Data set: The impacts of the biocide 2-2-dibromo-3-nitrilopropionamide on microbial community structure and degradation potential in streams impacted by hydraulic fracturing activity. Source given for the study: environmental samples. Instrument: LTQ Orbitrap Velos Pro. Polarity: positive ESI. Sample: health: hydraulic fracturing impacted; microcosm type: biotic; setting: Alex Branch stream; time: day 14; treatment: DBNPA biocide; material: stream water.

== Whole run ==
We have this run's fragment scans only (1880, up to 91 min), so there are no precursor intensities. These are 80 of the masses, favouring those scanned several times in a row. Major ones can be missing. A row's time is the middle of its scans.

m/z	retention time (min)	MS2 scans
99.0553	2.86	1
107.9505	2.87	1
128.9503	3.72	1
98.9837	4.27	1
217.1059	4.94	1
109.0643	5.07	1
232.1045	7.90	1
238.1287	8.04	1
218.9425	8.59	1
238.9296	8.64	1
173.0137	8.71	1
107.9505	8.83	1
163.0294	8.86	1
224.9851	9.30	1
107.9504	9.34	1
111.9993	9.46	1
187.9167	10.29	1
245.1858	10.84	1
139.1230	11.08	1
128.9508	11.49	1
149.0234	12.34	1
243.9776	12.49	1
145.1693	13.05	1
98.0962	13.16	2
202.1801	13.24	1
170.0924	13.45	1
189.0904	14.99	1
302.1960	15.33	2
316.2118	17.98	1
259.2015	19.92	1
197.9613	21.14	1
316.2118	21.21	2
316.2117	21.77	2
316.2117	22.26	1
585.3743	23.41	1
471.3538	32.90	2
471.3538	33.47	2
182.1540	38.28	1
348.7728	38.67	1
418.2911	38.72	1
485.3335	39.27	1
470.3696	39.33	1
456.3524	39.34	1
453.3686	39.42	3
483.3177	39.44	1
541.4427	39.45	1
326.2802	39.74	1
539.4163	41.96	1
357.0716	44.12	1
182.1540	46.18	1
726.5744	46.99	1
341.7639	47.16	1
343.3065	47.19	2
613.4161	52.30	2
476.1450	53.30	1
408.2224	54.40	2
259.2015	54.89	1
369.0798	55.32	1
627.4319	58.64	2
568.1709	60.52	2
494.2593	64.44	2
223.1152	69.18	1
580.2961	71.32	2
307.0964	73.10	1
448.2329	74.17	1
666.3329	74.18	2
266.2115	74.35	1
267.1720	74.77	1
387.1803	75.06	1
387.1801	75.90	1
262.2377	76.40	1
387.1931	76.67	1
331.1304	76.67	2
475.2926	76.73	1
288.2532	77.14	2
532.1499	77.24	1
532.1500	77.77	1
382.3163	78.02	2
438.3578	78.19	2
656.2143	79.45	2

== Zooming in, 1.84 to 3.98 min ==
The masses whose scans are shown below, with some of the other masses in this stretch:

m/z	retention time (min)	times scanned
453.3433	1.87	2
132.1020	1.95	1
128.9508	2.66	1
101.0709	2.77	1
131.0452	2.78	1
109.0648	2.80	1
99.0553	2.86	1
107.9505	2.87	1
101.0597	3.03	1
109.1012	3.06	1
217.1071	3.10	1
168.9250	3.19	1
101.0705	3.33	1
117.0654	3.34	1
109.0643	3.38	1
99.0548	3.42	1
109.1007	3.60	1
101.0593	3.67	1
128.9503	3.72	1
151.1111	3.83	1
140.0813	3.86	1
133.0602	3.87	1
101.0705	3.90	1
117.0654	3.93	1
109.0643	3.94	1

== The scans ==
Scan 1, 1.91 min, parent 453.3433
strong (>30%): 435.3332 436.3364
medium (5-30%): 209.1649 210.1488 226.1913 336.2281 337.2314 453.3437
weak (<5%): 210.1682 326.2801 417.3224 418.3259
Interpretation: Composition C24H45N4O4+; not identified further. (p = 1.00). Likely class: Lactams.
Peak formulas, by exact mass: 209.1649 C12H21N2O+ | 210.1488 C12H20NO2+ | 226.1913 C12H24N3O+ | 336.2281 C18H30N3O3+ | 417.3224 C24H41N4O2+ loss of 2 H2O | 435.3332 C24H43N4O3+ loss of H2O | 453.3437 C24H45N4O4+ (precursor)

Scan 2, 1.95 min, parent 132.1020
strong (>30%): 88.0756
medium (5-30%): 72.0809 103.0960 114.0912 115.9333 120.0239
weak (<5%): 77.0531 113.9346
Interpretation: Likely formula C6H13NO2 ([M+H]+, ion C6H14NO2+). (p = 0.94).
Peak formulas, by exact mass: 72.0809 C4H10N+ loss of C2H4O2 | 88.0756 C4H10NO+ loss of C2H4O | 114.0912 C6H12NO+ loss of H2O

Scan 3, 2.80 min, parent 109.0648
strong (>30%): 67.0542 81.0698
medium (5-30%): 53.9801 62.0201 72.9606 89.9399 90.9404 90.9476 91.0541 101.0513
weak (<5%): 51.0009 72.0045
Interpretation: Best ion formula, uncertain: C7H9O+. This spectrum alone may not be enough to confirm it. (p = 0.74).
Peak formulas, by exact mass: 67.0542 C5H7+ loss of C2H2O | 81.0698 C6H9+ loss of CO | 91.0541 C7H7+ loss of H2O

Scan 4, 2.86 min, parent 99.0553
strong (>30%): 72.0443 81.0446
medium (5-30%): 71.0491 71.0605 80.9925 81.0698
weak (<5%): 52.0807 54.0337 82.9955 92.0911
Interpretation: Likely formula C4H6N2O ([M+H]+, ion C4H7N2O+). (p = 1.00).
Possible structures for C4H6N2O [M+H]+ (probability): 1H-imidazol-5-ylmethanol, OCc1cnc[nH]1, p=20% | 4,5-dihydropyrimidin-5-ol, OC1C=NC=NC1, p=9% | N-(cyanomethyl)acetamide, CC(=O)NCC#N, p=3% | not listed, p=68%
Peak formulas, by exact mass: 71.0605 C3H7N2+ loss of CO | 72.0443 C3H6NO+ loss of HCN | 81.0446 C4H5N2+ loss of H2O

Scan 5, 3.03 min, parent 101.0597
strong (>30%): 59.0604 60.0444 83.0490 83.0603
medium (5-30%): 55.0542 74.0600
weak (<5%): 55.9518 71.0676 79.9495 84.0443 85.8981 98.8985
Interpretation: Likely formula C5H8O2 ([M+H]+, ion C5H9O2+). Some main peaks are unassigned, so the spectrum may be mixed.

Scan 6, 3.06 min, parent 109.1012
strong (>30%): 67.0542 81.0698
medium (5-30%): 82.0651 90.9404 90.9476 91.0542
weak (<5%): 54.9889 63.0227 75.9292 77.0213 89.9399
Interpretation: Best ion formula, uncertain: C8H13+. This spectrum alone may not be enough to confirm it. (p = 0.75).
Peak formulas, by exact mass: 67.0542 C5H7+ loss of C3H6 | 81.0698 C6H9+ loss of C2H4

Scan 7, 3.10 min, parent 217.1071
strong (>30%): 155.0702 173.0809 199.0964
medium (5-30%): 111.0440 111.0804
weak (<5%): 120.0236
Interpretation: Best ion formula, uncertain: C10H17O5+. This spectrum alone may not be enough to confirm it. (p = 0.83).
Possible structures (probability): Lactone G (AA-DEG), O=C1CCCCC(=O)OCCOCCO1 as [M+H]+, p=27% | bis(2-hydroxyethyl) hexanedioate, O=C(CCCCC(=O)OCCO)OCCO as [M+H-H2O]+, p=7% | 6-[2-(2-hydroxyethoxy)ethoxy]-6-oxohexanoic acid, O=C(O)CCCCC(=O)OCCOCCO as [M+H-H2O]+, p=7% | not listed, p=59%
Peak formulas, by exact mass: 111.0440 C6H7O2+ | 111.0804 C7H11O+ | 155.0702 C8H11O3+ loss of C2H6O2 | 173.0809 C8H13O4+ loss of C2H4O | 199.0964 C10H15O4+ loss of H2O

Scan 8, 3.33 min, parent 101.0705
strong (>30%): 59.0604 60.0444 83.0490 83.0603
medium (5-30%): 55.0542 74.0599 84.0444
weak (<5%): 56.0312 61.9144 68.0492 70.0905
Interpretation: Best ion formula, uncertain: C4H9N2O+. (p = 0.87).
Peak formulas, by exact mass: 59.0604 C2H7N2+ loss of C2H2O | 60.0444 C2H6NO+ loss of C2H3N | 74.0599 C3H8NO+ loss of HCN | 83.0603 C4H7N2+ loss of H2O | 84.0444 C4H6NO+ loss of NH3

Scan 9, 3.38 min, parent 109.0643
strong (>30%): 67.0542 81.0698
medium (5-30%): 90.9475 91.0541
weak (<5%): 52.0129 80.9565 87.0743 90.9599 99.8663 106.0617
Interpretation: Likely formula C7H8O ([M+H]+, ion C7H9O+). (p = 0.95).
Possible structures for C7H8O [M+H]+ (probability): 1-cyclopenta-2,4-dien-1-ylethanone, CC(=O)C1C=CC=C1, p=5% | Benzyl alcohol, OCc1ccccc1, p=5% | not listed, p=90%
Peak formulas, by exact mass: 67.0542 C5H7+ loss of C2H2O | 81.0698 C6H9+ loss of CO | 91.0541 C7H7+ loss of H2O

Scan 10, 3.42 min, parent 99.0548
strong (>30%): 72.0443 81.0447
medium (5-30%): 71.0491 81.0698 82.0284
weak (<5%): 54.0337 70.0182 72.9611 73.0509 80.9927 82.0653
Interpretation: Likely formula C4H6N2O ([M+H]+, ion C4H7N2O+). (p = 1.00).
Possible structures for C4H6N2O [M+H]+ (probability): 1H-imidazol-5-ylmethanol, OCc1cnc[nH]1, p=20% | 4,5-dihydropyrimidin-5-ol, OC1C=NC=NC1, p=9% | N-(cyanomethyl)acetamide, CC(=O)NCC#N, p=3% | not listed, p=68%
Peak formulas, by exact mass: 72.0443 C3H6NO+ loss of HCN | 81.0447 C4H5N2+ loss of H2O | 82.0284 C4H4NO+ loss of NH3

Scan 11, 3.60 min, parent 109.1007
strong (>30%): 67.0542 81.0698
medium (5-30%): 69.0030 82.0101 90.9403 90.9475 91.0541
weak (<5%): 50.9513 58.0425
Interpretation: Composition C8H13+; not identified further. (p = 0.93).
Peak formulas, by exact mass: 67.0542 C5H7+ loss of C3H6 | 81.0698 C6H9+ loss of C2H4

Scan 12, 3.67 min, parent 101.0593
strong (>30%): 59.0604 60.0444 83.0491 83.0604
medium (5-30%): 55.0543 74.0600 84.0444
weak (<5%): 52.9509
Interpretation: Likely formula C5H8O2 ([M+H]+, ion C5H9O2+). Some main peaks are unassigned, so the spectrum may be mixed.

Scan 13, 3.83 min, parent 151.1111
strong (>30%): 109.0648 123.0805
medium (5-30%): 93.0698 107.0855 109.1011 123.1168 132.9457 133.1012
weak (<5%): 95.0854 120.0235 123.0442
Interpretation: Composition C10H15O+; not identified further. (p = 0.92).
Peak formulas, by exact mass: 93.0698 C7H9+ loss of C3H6O | 107.0855 C8H11+ loss of C2H4O | 109.0648 C7H9O+ loss of C3H6 | 109.1011 C8H13+ loss of C2H2O | 123.0805 C8H11O+ loss of C2H4 | 123.1168 C9H15+ loss of CO | 133.1012 C10H13+ loss of H2O

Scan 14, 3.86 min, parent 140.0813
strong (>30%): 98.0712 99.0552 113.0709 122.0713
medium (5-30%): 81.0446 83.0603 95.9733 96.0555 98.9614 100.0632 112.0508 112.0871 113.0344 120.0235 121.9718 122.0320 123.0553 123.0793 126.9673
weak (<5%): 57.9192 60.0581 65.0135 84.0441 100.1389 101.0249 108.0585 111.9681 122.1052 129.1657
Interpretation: Composition C6H10N3O+; not identified further. (p = 0.94).
Peak formulas, by exact mass: 81.0446 C4H5N2+ loss of C2H5NO | 83.0603 C4H7N2+ loss of C2H3NO | 96.0555 C4H6N3+ loss of C2H4O | 98.0712 C4H8N3+ loss of C2H2O | 99.0552 C4H7N2O+ loss of C2H3N | 112.0508 C4H6N3O+ loss of C2H4 | 112.0871 C5H10N3+ loss of CO | 113.0709 C5H9N2O+ loss of HCN | 122.0713 C6H8N3+ loss of H2O | 123.0553 C6H7N2O+ loss of NH3 | 123.0793 C6H9N3+•

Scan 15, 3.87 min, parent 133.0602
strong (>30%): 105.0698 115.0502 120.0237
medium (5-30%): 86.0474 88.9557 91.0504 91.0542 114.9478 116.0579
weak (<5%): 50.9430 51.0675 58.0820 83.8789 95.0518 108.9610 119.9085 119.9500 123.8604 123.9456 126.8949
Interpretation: Losses from the precursor: H2O to 115.0502, C2H2O to 91.0504. Fragments with one fitting formula: 115.0502 C4H7N2O2+. No confident formula. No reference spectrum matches.

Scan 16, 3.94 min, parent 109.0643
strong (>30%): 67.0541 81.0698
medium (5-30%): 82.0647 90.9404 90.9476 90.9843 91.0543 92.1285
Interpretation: Likely formula C7H8O ([M+H]+, ion C7H9O+). (p = 0.95).
Possible structures for C7H8O [M+H]+ (probability): 1-cyclopenta-2,4-dien-1-ylethanone, CC(=O)C1C=CC=C1, p=5% | Benzyl alcohol, OCc1ccccc1, p=5% | not listed, p=90%
Peak formulas, by exact mass: 67.0541 C5H7+ loss of C2H2O | 81.0698 C6H9+ loss of CO | 91.0543 C7H7+ loss of H2O

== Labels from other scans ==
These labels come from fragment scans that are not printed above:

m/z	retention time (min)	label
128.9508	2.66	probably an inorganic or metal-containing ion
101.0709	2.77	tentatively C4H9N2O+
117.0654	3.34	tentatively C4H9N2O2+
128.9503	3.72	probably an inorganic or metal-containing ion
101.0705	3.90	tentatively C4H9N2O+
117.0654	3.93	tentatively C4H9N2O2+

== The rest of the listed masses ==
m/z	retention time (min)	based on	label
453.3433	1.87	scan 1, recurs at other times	C24H45N4O4+ (perhaps background, or a peak's tail)
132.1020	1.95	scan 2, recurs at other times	probably C6H13NO2 [M+H]+ (perhaps background, or a peak's tail)
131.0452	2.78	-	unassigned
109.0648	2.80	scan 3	tentatively C7H9O+
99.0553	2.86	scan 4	probably C4H6N2O [M+H]+
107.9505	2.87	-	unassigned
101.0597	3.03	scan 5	probably C5H8O2 [M+H]+ (the spectrum may be mixed)
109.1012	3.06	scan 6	tentatively C8H13+
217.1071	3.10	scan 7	tentatively C10H17O5+
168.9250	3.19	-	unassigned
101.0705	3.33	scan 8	tentatively C4H9N2O+
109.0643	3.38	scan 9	probably C7H8O [M+H]+
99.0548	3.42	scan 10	probably C4H6N2O [M+H]+
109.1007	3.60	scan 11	C8H13+
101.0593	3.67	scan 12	probably C5H8O2 [M+H]+ (the spectrum may be mixed)
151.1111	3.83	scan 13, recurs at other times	C10H15O+ (perhaps background, or a peak's tail)
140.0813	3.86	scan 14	C6H10N3O+
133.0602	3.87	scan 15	unassigned
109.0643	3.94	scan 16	probably C7H8O [M+H]+